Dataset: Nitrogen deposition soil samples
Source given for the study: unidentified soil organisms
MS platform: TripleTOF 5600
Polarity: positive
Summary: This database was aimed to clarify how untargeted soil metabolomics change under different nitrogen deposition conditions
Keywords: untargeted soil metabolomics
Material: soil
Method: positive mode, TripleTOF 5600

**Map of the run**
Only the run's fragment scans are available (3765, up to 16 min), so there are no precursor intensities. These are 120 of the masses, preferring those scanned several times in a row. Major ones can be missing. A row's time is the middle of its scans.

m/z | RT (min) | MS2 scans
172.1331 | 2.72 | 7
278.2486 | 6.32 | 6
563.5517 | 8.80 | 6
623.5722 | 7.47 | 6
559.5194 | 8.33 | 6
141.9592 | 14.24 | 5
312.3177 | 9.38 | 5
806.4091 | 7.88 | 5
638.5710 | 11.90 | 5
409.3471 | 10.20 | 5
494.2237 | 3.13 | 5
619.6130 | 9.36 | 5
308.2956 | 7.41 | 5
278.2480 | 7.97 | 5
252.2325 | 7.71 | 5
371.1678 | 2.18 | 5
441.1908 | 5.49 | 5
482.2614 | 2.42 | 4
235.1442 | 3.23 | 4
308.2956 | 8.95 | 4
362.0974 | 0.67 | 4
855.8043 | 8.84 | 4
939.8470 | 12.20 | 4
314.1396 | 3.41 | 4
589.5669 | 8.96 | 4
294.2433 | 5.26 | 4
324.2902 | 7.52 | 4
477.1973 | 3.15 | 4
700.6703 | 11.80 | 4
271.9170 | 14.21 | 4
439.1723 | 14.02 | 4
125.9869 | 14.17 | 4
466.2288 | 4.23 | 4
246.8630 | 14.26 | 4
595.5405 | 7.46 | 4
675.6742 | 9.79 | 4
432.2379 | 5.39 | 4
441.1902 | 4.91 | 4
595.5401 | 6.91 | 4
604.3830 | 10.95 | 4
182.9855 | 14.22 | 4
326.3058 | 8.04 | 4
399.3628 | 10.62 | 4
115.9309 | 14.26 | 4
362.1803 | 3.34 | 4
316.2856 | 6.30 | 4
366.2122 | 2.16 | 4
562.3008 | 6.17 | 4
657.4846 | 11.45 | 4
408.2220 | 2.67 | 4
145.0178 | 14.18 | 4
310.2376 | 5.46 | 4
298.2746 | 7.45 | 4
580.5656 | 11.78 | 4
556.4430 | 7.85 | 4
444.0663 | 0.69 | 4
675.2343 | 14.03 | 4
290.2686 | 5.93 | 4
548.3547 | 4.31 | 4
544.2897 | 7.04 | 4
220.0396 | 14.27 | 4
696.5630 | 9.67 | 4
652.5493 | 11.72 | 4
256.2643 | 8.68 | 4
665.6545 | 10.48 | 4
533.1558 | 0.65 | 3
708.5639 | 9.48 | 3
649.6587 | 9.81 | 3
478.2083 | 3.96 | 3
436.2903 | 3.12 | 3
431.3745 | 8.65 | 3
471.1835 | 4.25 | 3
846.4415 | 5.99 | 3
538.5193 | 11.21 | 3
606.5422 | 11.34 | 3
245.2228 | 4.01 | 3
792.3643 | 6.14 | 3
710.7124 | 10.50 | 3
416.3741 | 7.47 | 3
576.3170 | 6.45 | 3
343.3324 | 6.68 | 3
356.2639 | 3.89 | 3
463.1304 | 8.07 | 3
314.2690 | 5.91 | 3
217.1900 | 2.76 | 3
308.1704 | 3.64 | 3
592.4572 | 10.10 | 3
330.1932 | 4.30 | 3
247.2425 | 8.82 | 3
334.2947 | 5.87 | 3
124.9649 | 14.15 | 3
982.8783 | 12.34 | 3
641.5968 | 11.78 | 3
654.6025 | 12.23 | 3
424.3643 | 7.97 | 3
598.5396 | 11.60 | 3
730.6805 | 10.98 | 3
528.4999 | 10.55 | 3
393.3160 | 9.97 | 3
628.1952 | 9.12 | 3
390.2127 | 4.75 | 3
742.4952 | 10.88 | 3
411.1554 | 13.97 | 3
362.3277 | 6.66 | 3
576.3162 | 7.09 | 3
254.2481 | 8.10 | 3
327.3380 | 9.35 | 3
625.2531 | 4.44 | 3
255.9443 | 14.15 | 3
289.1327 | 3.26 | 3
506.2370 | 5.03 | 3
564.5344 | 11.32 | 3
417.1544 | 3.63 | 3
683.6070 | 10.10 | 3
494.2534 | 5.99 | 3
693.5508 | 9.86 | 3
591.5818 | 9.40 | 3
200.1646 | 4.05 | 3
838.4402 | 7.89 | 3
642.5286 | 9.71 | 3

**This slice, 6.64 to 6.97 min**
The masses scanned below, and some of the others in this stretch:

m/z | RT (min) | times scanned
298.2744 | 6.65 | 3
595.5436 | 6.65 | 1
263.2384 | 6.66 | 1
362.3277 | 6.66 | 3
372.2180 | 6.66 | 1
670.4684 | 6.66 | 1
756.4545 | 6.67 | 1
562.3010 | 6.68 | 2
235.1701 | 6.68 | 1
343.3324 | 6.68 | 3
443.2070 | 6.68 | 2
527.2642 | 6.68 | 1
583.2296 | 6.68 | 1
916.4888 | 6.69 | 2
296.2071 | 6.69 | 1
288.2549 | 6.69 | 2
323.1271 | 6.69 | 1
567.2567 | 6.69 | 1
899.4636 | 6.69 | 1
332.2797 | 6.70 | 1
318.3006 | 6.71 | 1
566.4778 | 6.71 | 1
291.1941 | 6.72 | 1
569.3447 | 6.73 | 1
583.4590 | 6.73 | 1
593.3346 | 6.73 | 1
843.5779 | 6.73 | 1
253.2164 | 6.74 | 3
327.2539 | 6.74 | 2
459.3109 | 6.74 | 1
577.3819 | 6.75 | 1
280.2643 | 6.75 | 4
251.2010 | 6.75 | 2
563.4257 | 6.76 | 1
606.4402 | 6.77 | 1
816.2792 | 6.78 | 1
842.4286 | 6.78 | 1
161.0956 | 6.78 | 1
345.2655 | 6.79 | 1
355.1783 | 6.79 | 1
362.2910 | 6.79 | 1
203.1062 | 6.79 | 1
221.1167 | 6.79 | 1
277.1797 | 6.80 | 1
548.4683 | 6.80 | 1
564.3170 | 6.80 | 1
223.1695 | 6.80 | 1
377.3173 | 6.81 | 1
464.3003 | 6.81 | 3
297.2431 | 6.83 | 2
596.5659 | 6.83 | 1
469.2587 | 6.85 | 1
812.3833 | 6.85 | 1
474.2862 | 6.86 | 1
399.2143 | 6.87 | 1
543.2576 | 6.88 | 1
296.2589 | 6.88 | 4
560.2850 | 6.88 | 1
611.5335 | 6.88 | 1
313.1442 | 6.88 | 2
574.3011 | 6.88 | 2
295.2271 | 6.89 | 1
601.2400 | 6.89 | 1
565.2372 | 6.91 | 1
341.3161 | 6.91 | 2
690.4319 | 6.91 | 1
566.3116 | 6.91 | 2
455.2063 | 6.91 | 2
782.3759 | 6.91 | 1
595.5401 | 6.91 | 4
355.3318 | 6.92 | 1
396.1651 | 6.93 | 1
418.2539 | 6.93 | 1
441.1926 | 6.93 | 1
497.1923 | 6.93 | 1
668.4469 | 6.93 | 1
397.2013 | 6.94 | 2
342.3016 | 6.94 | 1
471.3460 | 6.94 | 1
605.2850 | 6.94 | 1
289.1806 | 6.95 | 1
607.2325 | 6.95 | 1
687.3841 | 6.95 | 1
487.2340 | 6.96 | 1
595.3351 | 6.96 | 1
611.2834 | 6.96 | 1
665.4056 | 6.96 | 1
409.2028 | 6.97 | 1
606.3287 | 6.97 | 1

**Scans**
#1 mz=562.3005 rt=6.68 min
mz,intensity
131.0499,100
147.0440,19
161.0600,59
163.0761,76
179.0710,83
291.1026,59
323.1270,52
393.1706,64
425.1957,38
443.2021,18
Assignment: Tentatively COc1cc(C(O)C(COC(=O)CC(C)C)Oc2ccc(C=CCOC(=O)CC(C)C)cc2OC)ccc1O or a related isomer (C30H40O9, [M+NH4]+). Estimated probability 0.51.
Ranked candidates for C30H40O9 [M+NH4]+: COc1cc(C(O)C(COC(=O)CC(C)C)Oc2ccc(C=CCOC(=O)CC(C)C)cc2OC)ccc1O (0.41) | something else (0.59)
Peaks: 131.0499: C9H7O+ | 147.0440: C9H7O2+ | 161.0600: C10H9O2+ | 163.0761: C10H11O2+ | 179.0710: C10H11O3+ | 291.1026: C19H15O3+

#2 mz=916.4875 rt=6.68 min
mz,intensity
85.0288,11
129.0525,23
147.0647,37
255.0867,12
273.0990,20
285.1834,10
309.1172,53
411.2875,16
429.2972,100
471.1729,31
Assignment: Tentative composition C45H74NO18+. Estimated probability 0.51.
Peaks: 85.0288: C4H5O2+ | 147.0647: C6H11O4+ | 255.0867: C12H15O6+ | 273.0990: C12H17O7+ | 285.1834: C19H25O2+ | 309.1172: C12H21O9+ | 411.2875: C27H39O3+ | 429.2972: C27H41O4+

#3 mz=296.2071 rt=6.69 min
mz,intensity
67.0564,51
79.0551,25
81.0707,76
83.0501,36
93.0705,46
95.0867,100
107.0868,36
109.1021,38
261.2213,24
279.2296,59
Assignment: Low-mass fragments fit 109.1021 C8H13+, 107.0868 C8H11+, 95.0867 C7H11+, 93.0705 C7H9+, 81.0707 C6H9+, 79.0551 C6H7+. No confident formula. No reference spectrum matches.

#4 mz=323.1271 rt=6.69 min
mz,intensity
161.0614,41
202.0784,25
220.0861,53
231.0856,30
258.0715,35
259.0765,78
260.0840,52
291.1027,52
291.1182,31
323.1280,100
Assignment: Ion formula C20H19O4+; adduct and structure open. May be an in-source fragment. Estimated probability 0.93.
Peaks: 161.0614: C10H9O2+ | 259.0765: C18H11O2+ | 291.1027: C19H15O3+ (loss of CH4O) | 323.1280: C20H19O4+ precursor

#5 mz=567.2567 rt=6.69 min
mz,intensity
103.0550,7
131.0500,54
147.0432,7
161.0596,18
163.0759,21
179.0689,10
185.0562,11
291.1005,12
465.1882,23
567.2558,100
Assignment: Comes out with scan 1, and the two masses fit one molecule, C30H40O9, as [M+NH4]+ there and [M+Na]+ here. Tentatively COc1cc(C(O)C(COC(=O)CC(C)C)Oc2ccc(C=CCOC(=O)CC(C)C)cc2OC)ccc1O (C30H40O9, [M+Na]+). Estimated probability 0.64.
Ranked candidates for C30H40O9 [M+Na]+: COc1cc(C(O)C(COC(=O)CC(C)C)Oc2ccc(C=CCOC(=O)CC(C)C)cc2OC)ccc1O (0.64) | something else (0.36)
Peaks: 103.0550: C8H7+ | 131.0500: C9H7O+ | 161.0596: C10H9O2+ | 163.0759: C10H11O2+ | 185.0562: C10H10NaO2+ | 567.2558: C30H40NaO9+ precursor

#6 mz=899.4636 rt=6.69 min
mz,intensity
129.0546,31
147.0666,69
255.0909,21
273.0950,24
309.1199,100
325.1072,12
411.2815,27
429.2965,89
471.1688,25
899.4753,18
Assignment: Tentative composition C45H71O18+. Estimated probability 0.70.
Peaks: 129.0546: C6H9O3+ | 147.0666: C6H11O4+ | 273.0950: C12H17O7+ | 309.1199: C12H21O9+ | 325.1072: C19H17O5+ | 429.2965: C27H41O4+ | 899.4753: C45H71O18+ precursor

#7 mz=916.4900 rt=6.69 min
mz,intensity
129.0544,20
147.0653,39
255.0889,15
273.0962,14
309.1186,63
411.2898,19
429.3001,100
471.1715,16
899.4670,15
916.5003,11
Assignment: Tentative composition C45H74NO18+. Estimated probability 0.51.
Peaks: 129.0544: C6H9O3+ | 147.0653: C6H11O4+ | 273.0962: C12H17O7+ | 309.1186: C12H21O9+ | 411.2898: C27H39O3+ | 429.3001: C27H41O4+ | 899.4670: C45H71O18+ (loss of NH3) | 916.5003: C45H74NO18+ precursor

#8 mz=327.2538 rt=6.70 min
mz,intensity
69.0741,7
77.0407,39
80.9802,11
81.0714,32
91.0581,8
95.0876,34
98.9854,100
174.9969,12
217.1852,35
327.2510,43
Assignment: Tentative composition C19H35O4+. The call may need more than this one scan. Much of the strong signal is not assigned to this ion.

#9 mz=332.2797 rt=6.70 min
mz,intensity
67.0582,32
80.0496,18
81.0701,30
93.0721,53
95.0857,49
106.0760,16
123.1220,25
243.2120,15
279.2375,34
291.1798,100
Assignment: Tentative composition C18H38NO4+. This scan alone may not settle the call. Much of the strong signal is not assigned to this ion.

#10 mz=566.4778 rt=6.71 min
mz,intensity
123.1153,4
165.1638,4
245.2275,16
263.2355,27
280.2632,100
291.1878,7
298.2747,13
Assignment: Tentative composition C34H64NO5+. Estimated probability 0.86.
Peaks: 165.1638: C12H21+ | 245.2275: C18H29+ | 263.2355: C18H31O+ | 280.2632: C18H34NO+ | 298.2747: C18H36NO2+

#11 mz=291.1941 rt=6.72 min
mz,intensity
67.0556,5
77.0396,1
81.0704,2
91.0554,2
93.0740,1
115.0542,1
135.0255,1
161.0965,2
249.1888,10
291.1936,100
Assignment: Tentative composition C18H27O3+. This scan alone may not settle the call.

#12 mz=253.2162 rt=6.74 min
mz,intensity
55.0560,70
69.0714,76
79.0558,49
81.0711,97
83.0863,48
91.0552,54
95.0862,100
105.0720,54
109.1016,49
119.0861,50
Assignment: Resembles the [M+H]+ spectrum of FA 18:2 (m/z 281.2475); the precursor differs by -C2H4. Likely C16H28O2, observed as [M+H]+. Likely change: C2H4 fewer (chain two carbons shorter). The formula is firmer than the structure.
Peaks: 69.0714: C5H9+ | 79.0558: C6H7+ | 81.0711: C6H9+ | 83.0863: C6H11+ | 91.0552: C7H7+ | 95.0862: C7H11+ | 109.1016: C8H13+ | 119.0861: C9H11+

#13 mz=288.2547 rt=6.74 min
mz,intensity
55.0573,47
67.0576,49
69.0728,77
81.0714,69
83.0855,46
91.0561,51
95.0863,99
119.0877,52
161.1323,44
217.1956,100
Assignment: Ion formula C16H34NO3+; adduct and structure open.

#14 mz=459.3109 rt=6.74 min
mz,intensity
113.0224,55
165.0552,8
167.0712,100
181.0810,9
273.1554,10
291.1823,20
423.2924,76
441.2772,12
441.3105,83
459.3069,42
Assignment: Ion C28H43O5+, likely [M+H]+ of C28H42O5; structure open. This scan alone may not settle the call. Estimated probability 0.84.
Ranked candidates for C28H42O5 [M+H]+: C=C1CCC2C(C)(CC(O)C=C(C)C)C(O)CCC2(C)C1Cc1c(OC)oc(C)c(C)c1=O (0.07) | candelalide C, C=C1CCC2C3(C)CCC(C(C)(C)O)OC3CCC2(C)C1Cc1c(OC)oc(C)c(C)c1=O (0.05) | something else (0.88)
Peaks: 113.0224: C5H5O3+ | 165.0552: C9H9O3+ | 167.0712: C9H11O3+ | 423.2924: C28H39O3+ (loss of 2 H2O) | 459.3069: C28H43O5+ precursor

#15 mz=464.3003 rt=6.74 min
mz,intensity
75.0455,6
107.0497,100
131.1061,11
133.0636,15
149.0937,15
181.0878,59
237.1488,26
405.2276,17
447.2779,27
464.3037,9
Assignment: Ion formula C26H42NO6+; adduct and structure open. Estimated probability 0.99.
Peaks: 75.0455: C3H7O2+ | 107.0497: C7H7O+ | 131.1061: C7H15O2+ | 133.0636: C9H9O+ | 181.0878: C10H13O3+ | 237.1488: C14H21O3+ | 405.2276: C23H33O6+ (loss of C3H9N) | 447.2779: C26H39O6+ (loss of NH3) | 464.3037: C26H42NO6+ precursor

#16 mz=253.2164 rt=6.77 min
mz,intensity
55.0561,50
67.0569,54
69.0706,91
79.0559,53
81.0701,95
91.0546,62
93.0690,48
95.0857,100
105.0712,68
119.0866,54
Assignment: Ion formula C16H29O2+; adduct and structure open. Estimated probability 1.00.
Peaks: 69.0706: C5H9+ | 79.0559: C6H7+ | 81.0701: C6H9+ | 91.0546: C7H7+ | 93.0690: C7H9+ | 95.0857: C7H11+ | 105.0712: C8H9+ | 119.0866: C9H11+

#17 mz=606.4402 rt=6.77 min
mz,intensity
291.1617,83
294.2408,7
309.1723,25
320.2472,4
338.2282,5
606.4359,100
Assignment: Formula candidates: C35H60NO7+ 0.14. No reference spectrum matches.

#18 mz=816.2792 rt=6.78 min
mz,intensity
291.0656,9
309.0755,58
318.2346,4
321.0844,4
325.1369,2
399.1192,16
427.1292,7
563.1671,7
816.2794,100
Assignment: Tentatively O=C(Cc1ccccc1)Oc1c(OC(=O)Cc2ccccc2)c(-c2ccc(O)cc2)c(OC(=O)Cc2ccccc2)c(OC(=O)Cc2ccccc2)c1-c1ccc(O)cc1 (C50H38O10, [M+NH4]+). Estimated probability 0.50.
Ranked candidates for C50H38O10 [M+NH4]+: O=C(Cc1ccccc1)Oc1c(OC(=O)Cc2ccccc2)c(-c2ccc(O)cc2)c(OC(=O)Cc2ccccc2)c(OC(=O)Cc2ccccc2)c1-c1ccc(O)cc1 (0.50) | something else (0.50)
Peaks: 291.0656: C18H11O4+ | 309.0755: C18H13O5+ | 816.2794: C50H42NO10+ precursor

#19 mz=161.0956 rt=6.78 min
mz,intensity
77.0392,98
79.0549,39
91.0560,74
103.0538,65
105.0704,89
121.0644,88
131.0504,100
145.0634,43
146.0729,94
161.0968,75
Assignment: Ion formula C11H13O+; adduct and structure open. Estimated probability 1.00.
Peaks: 77.0392: C6H5+ (loss of C5H8O) | 79.0549: C6H7+ (loss of C5H6O) | 103.0538: C8H7+ (loss of C3H6O) | 105.0704: C8H9+ (loss of C3H4O) | 121.0644: C8H9O+ (loss of C3H4) | 131.0504: C9H7O+ (loss of C2H6) | 161.0968: C11H13O+ precursor

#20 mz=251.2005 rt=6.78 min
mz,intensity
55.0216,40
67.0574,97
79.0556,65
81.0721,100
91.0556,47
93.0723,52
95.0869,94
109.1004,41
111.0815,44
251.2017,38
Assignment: Ion formula C16H27O2+; adduct and structure open. May be an in-source fragment. Much of the strong signal is not assigned to this ion.

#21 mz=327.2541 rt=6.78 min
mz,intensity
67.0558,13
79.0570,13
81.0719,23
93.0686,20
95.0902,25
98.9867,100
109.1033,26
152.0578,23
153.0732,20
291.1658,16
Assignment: Tentative composition C19H35O4+. Another ion of the same compound would help confirm this. Much of the strong signal is not assigned to this ion.

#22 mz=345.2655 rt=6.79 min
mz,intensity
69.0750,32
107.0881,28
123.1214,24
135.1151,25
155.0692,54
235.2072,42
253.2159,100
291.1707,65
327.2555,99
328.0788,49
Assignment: Tentatively the lipid MG 16:1;O (C19H36O5, [M+H]+). Estimated probability 0.51.
Peaks: 155.0692: C8H11O3+ | 235.2072: C16H27O+ | 253.2159: C16H29O2+ (loss of C3H8O3) | 327.2555: C19H35O4+ (loss of H2O)

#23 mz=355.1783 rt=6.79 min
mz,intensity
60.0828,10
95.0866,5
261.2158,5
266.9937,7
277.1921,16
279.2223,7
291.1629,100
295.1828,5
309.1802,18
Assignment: Precursor loses CH2O2 + H2O to 291.1629. Formula candidates: C17H28N2O4P+ 0.30. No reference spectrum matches.

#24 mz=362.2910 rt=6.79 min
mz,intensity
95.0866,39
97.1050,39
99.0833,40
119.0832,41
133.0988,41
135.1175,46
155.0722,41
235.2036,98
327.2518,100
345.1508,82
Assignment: Appears at about the same time as scan 22, and together they fit one molecule, C19H36O5, as [M+H]+ there and [M+NH4]+ here. So this ion is probably C19H40NO5+.

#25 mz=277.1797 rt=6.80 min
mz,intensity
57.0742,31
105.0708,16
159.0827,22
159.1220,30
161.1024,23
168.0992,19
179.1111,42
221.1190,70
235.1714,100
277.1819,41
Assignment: Ion C17H25O3+, likely [M+H]+ of C17H24O3; structure open. This scan alone may not settle the call. Estimated probability 0.85.
Peaks: 105.0708: C8H9+ | 221.1190: C13H17O3+ (loss of C4H8) | 235.1714: C15H23O2+ (loss of C2H2O) | 277.1819: C17H25O3+ precursor

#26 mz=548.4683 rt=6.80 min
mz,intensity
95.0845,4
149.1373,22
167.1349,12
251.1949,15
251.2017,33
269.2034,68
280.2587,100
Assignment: Tentative composition C34H62NO4+. Another ion of the same compound would help confirm this. Much of the strong signal is not assigned to this ion.

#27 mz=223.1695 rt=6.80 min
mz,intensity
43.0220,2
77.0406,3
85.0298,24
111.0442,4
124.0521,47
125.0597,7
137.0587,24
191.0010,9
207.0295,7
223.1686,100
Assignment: Ion C14H23O2+, likely [M+H]+ of C14H22O2; structure open. Estimated probability 0.99.
Peaks: 85.0298: C4H5O2+ | 111.0442: C6H7O2+ | 125.0597: C7H9O2+ (loss of C7H14) | 137.0587: C8H9O2+ (loss of C6H14) | 223.1686: C14H23O2+ precursor

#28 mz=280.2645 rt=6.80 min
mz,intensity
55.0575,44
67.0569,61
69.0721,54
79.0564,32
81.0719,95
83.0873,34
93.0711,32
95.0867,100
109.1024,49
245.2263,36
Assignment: Ion formula C18H34NO+; adduct and structure open. Estimated probability 1.00.
Peaks: 83.0873: C6H11+ | 93.0711: C7H9+ | 95.0867: C7H11+ | 109.1024: C8H13+ | 245.2263: C18H29+ (loss of H2O + NH3)

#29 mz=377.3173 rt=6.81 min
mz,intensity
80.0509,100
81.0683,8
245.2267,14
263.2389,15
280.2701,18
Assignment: Tentative composition C23H41N2O2+. Estimated probability 0.68.
Peaks: 80.0509: C5H6N+ | 245.2267: C18H29+ | 263.2389: C18H31O+

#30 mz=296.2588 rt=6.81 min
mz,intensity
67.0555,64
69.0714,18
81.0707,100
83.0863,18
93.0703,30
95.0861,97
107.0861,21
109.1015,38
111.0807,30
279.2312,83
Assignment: Ion formula C18H34NO2+; adduct and structure open. Estimated probability 1.00.
Peaks: 67.0555: C5H7+ | 69.0714: C5H9+ | 81.0707: C6H9+ | 83.0863: C6H11+ | 93.0703: C7H9+ | 95.0861: C7H11+ | 107.0861: C8H11+ | 109.1015: C8H13+ | 111.0807: C7H11O+ | 279.2312: C18H31O2+ (loss of NH3)

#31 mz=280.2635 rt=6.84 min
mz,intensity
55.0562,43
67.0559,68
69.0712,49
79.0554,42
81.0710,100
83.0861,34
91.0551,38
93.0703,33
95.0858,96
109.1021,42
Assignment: Tentative composition C18H34NO+. Estimated probability 0.80.
Peaks: 67.0559: C5H7+ | 69.0712: C5H9+ | 79.0554: C6H7+ | 81.0710: C6H9+ | 83.0861: C6H11+ | 91.0551: C7H7+ | 93.0703: C7H9+ | 95.0858: C7H11+ | 109.1021: C8H13+

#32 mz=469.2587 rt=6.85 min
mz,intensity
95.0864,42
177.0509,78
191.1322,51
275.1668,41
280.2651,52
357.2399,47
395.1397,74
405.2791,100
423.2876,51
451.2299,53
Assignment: Low-mass fragments fit 95.0864 C7H11+. No confident formula. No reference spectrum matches.

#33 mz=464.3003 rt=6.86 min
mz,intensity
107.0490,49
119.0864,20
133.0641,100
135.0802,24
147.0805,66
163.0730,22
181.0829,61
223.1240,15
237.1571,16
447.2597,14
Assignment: Ion formula C26H42NO6+; adduct and structure open. Estimated probability 0.95.
Peaks: 107.0490: C7H7O+ | 119.0864: C9H11+ | 133.0641: C9H9O+ | 135.0802: C9H11O+ | 147.0805: C10H11O+

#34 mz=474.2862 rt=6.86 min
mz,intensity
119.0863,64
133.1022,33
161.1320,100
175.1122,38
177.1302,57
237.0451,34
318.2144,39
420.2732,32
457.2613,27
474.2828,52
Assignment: Precursor loses NH3 to 457.2613. Low-mass fragments fit 133.1022 C10H13+, 119.0863 C9H11+. No confident formula. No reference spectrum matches.

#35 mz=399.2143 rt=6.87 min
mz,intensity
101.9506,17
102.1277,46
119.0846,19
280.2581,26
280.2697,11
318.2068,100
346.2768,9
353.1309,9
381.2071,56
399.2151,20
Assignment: Low-mass fragments fit 102.1277 C6H16N+. No confident formula. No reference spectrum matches.

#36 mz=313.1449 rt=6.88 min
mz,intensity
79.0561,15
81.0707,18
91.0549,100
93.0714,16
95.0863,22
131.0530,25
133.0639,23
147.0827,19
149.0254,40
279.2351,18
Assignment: Ion C19H21O4+, likely [M+H]+ of C19H20O4; structure open. Estimated probability 0.90.
Ranked candidates for C19H20O4 [M+H]+: Benzyl butyl phthalate, CCCCOC(=O)c1ccccc1C(=O)OCc1ccccc1 (0.07) | 3-methoxy-4-[2-oxo-2-(4-propylphenyl)ethoxy]benzaldehyde, CCCc1ccc(C(=O)COc2ccc(C=O)cc2OC)cc1 (0.03) | something else (0.90)
Peaks: 81.0707: C6H9+ | 91.0549: C7H7+ | 93.0714: C7H9+ | 95.0863: C7H11+ | 133.0639: C9H9O+

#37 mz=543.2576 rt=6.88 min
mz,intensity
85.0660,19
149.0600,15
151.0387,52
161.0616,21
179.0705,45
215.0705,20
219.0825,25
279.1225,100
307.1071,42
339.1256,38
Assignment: No confident formula. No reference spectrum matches.

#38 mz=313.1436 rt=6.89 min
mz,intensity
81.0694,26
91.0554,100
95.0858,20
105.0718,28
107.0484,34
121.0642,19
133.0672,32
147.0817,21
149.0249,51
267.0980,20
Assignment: Tentative composition C19H21O4+. Estimated probability 0.81.
Peaks: 81.0694: C6H9+ | 91.0554: C7H7+ | 95.0858: C7H11+ | 107.0484: C7H7O+ | 121.0642: C8H9O+ | 147.0817: C10H11O+ | 149.0249: C8H5O3+

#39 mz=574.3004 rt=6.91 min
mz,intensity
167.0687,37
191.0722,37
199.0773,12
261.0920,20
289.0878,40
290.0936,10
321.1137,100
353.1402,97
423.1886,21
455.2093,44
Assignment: Ion formula C31H44NO9+; adduct and structure open. Estimated probability 0.98.
Peaks: 191.0722: C11H11O3+ | 199.0773: C13H11O2+ | 261.0920: C18H13O2+ | 289.0878: C19H13O3+ | 353.1402: C21H21O5+ | 455.2093: C26H31O7+

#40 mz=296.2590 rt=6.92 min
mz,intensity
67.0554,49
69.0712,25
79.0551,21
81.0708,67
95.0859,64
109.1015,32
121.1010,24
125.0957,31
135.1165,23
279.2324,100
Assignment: Ion formula C18H34NO2+; adduct and structure open. Estimated probability 0.98.
Peaks: 67.0554: C5H7+ | 69.0712: C5H9+ | 79.0551: C6H7+ | 81.0708: C6H9+ | 95.0859: C7H11+ | 109.1015: C8H13+ | 121.1010: C9H13+ | 125.0957: C8H13O+ | 135.1165: C10H15+ | 279.2324: C18H31O2+ (loss of NH3)

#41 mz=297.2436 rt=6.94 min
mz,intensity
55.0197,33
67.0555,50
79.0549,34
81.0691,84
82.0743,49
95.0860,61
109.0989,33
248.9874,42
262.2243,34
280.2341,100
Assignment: Ion formula C18H33O3+; adduct and structure open. Much of the strong signal is not assigned to this ion.

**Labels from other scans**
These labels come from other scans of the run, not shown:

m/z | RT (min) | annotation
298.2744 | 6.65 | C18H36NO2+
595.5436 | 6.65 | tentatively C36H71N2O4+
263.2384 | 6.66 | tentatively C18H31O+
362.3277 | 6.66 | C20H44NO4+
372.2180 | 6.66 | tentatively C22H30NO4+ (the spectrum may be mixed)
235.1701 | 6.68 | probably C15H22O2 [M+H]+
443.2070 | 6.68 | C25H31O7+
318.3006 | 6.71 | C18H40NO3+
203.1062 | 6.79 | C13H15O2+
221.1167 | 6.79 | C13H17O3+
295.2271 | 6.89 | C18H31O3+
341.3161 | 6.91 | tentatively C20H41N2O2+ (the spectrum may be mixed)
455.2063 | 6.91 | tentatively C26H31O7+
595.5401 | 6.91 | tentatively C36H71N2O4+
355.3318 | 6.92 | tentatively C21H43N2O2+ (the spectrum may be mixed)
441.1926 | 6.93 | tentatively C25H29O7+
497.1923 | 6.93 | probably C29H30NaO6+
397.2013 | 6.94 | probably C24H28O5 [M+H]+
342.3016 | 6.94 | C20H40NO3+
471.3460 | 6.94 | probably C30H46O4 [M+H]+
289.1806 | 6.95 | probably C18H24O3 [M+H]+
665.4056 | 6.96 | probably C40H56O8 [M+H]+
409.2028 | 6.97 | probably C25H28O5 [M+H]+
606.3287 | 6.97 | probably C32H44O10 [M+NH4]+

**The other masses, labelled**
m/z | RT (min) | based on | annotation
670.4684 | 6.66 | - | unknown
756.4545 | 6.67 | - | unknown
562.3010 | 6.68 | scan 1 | tentatively COc1cc(C(O)C(COC(=O)CC(C)C)Oc2ccc(C=CCOC(=O)CC(C)C)cc2OC)ccc1O or an isomer, C30H40O9 [M+NH4]+
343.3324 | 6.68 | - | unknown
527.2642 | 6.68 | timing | probably [M+H-H2O]+ of the molecule that gives 562.3010 (C30H40O9)
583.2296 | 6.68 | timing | probably [M+K]+ of the molecule that gives 562.3010 (C30H40O9)
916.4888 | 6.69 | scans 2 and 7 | tentatively C45H74NO18+
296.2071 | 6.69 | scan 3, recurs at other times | unknown (perhaps background, or a peak's tail)
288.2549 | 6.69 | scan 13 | probably C16H34NO3+
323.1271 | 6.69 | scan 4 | C20H19O4+
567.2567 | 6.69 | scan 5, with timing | probably [M+Na]+ of the molecule that gives 562.3010 (C30H40O9)
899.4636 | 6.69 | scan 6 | tentatively C45H71O18+
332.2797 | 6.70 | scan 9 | tentatively C18H38NO4+ (the spectrum may be mixed)
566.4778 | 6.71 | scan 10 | tentatively C34H64NO5+
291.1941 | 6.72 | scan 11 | tentatively C18H27O3+
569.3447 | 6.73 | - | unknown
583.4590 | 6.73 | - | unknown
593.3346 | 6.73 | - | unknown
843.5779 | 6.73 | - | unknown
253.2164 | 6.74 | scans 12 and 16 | probably C16H28O2 [M+H]+
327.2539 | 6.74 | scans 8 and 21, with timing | probably [M+H-H2O]+ of the molecule that gives 345.2655 (tentatively MG 16:1;O)
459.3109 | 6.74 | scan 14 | probably C28H42O5 [M+H]+
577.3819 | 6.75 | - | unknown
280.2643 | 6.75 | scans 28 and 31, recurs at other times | C18H34NO+ (perhaps background, or a peak's tail)
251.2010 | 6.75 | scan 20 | probably C16H27O2+ (the spectrum may be mixed)
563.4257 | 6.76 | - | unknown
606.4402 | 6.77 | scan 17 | unknown
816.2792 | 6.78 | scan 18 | tentatively O=C(Cc1ccccc1)Oc1c(OC(=O)Cc2ccccc2)c(-c2ccc(O)cc2)c(OC(=O)Cc2ccccc2)c(OC(=O)Cc2ccccc2)c1-c1ccc(O)cc1, C50H38O10 [M+NH4]+
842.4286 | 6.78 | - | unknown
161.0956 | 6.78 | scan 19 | C11H13O+
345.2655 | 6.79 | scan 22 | tentatively MG 16:1;O, C19H36O5 [M+H]+
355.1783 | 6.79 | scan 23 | unknown
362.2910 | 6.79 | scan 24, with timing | probably [M+NH4]+ of the molecule that gives 345.2655 (tentatively MG 16:1;O)
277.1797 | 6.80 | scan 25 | probably C17H24O3 [M+H]+
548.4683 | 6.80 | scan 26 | tentatively C34H62NO4+ (the spectrum may be mixed)
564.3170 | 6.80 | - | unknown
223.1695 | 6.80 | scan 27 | probably C14H22O2 [M+H]+
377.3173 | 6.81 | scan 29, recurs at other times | tentatively C23H41N2O2+ (perhaps background, or a peak's tail)
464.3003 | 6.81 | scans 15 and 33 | C26H42NO6+
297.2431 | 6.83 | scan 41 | probably C18H33O3+ (the spectrum may be mixed)
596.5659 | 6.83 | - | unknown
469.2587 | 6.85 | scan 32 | unknown
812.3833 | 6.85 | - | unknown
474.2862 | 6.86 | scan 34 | unknown
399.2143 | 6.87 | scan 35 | unknown
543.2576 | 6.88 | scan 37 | unknown
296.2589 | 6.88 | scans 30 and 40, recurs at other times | C18H34NO2+ (perhaps background, or a peak's tail)
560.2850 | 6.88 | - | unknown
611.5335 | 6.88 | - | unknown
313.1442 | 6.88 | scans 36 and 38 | probably C19H20O4 [M+H]+
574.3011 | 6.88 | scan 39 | C31H44NO9+
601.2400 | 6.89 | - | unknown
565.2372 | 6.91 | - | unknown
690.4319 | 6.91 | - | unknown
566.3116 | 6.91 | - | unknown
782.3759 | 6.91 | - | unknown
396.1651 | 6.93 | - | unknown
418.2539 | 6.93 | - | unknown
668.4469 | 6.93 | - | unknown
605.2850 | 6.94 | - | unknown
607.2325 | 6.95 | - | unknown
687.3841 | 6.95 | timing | probably [M+Na]+ of the molecule that gives 665.4056 (C40H56O8)
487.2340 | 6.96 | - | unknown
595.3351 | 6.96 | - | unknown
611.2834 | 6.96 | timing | probably [M+Na]+ of the molecule that gives 606.3287 (C32H44O10)

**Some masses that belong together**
- At 6.68 min, 4 masses probably come from one molecule, tentatively COc1cc(C(O)C(COC(=O)CC(C)C)Oc2ccc(C=CCOC(=O)CC(C)C)cc2OC)ccc1O or an isomer (C30H40O9): 562.3010 [M+NH4]+, 567.2567 [M+Na]+, 583.2296 [M+K]+ and 527.2642 [M+H-H2O]+.
- At 6.79 min, 3 masses probably come from one molecule, tentatively MG 16:1;O (C19H36O5): 345.2655 [M+H]+, 362.2910 [M+NH4]+ and 327.2539 [M+H-H2O]+.
- At 6.96 min, 2 masses probably come from one molecule, C40H56O8: 665.4056 [M+H]+ and 687.3841 [M+Na]+.
- At 6.97 min, 2 masses probably come from one molecule, C32H44O10: 606.3287 [M+NH4]+ and 611.2834 [M+Na]+.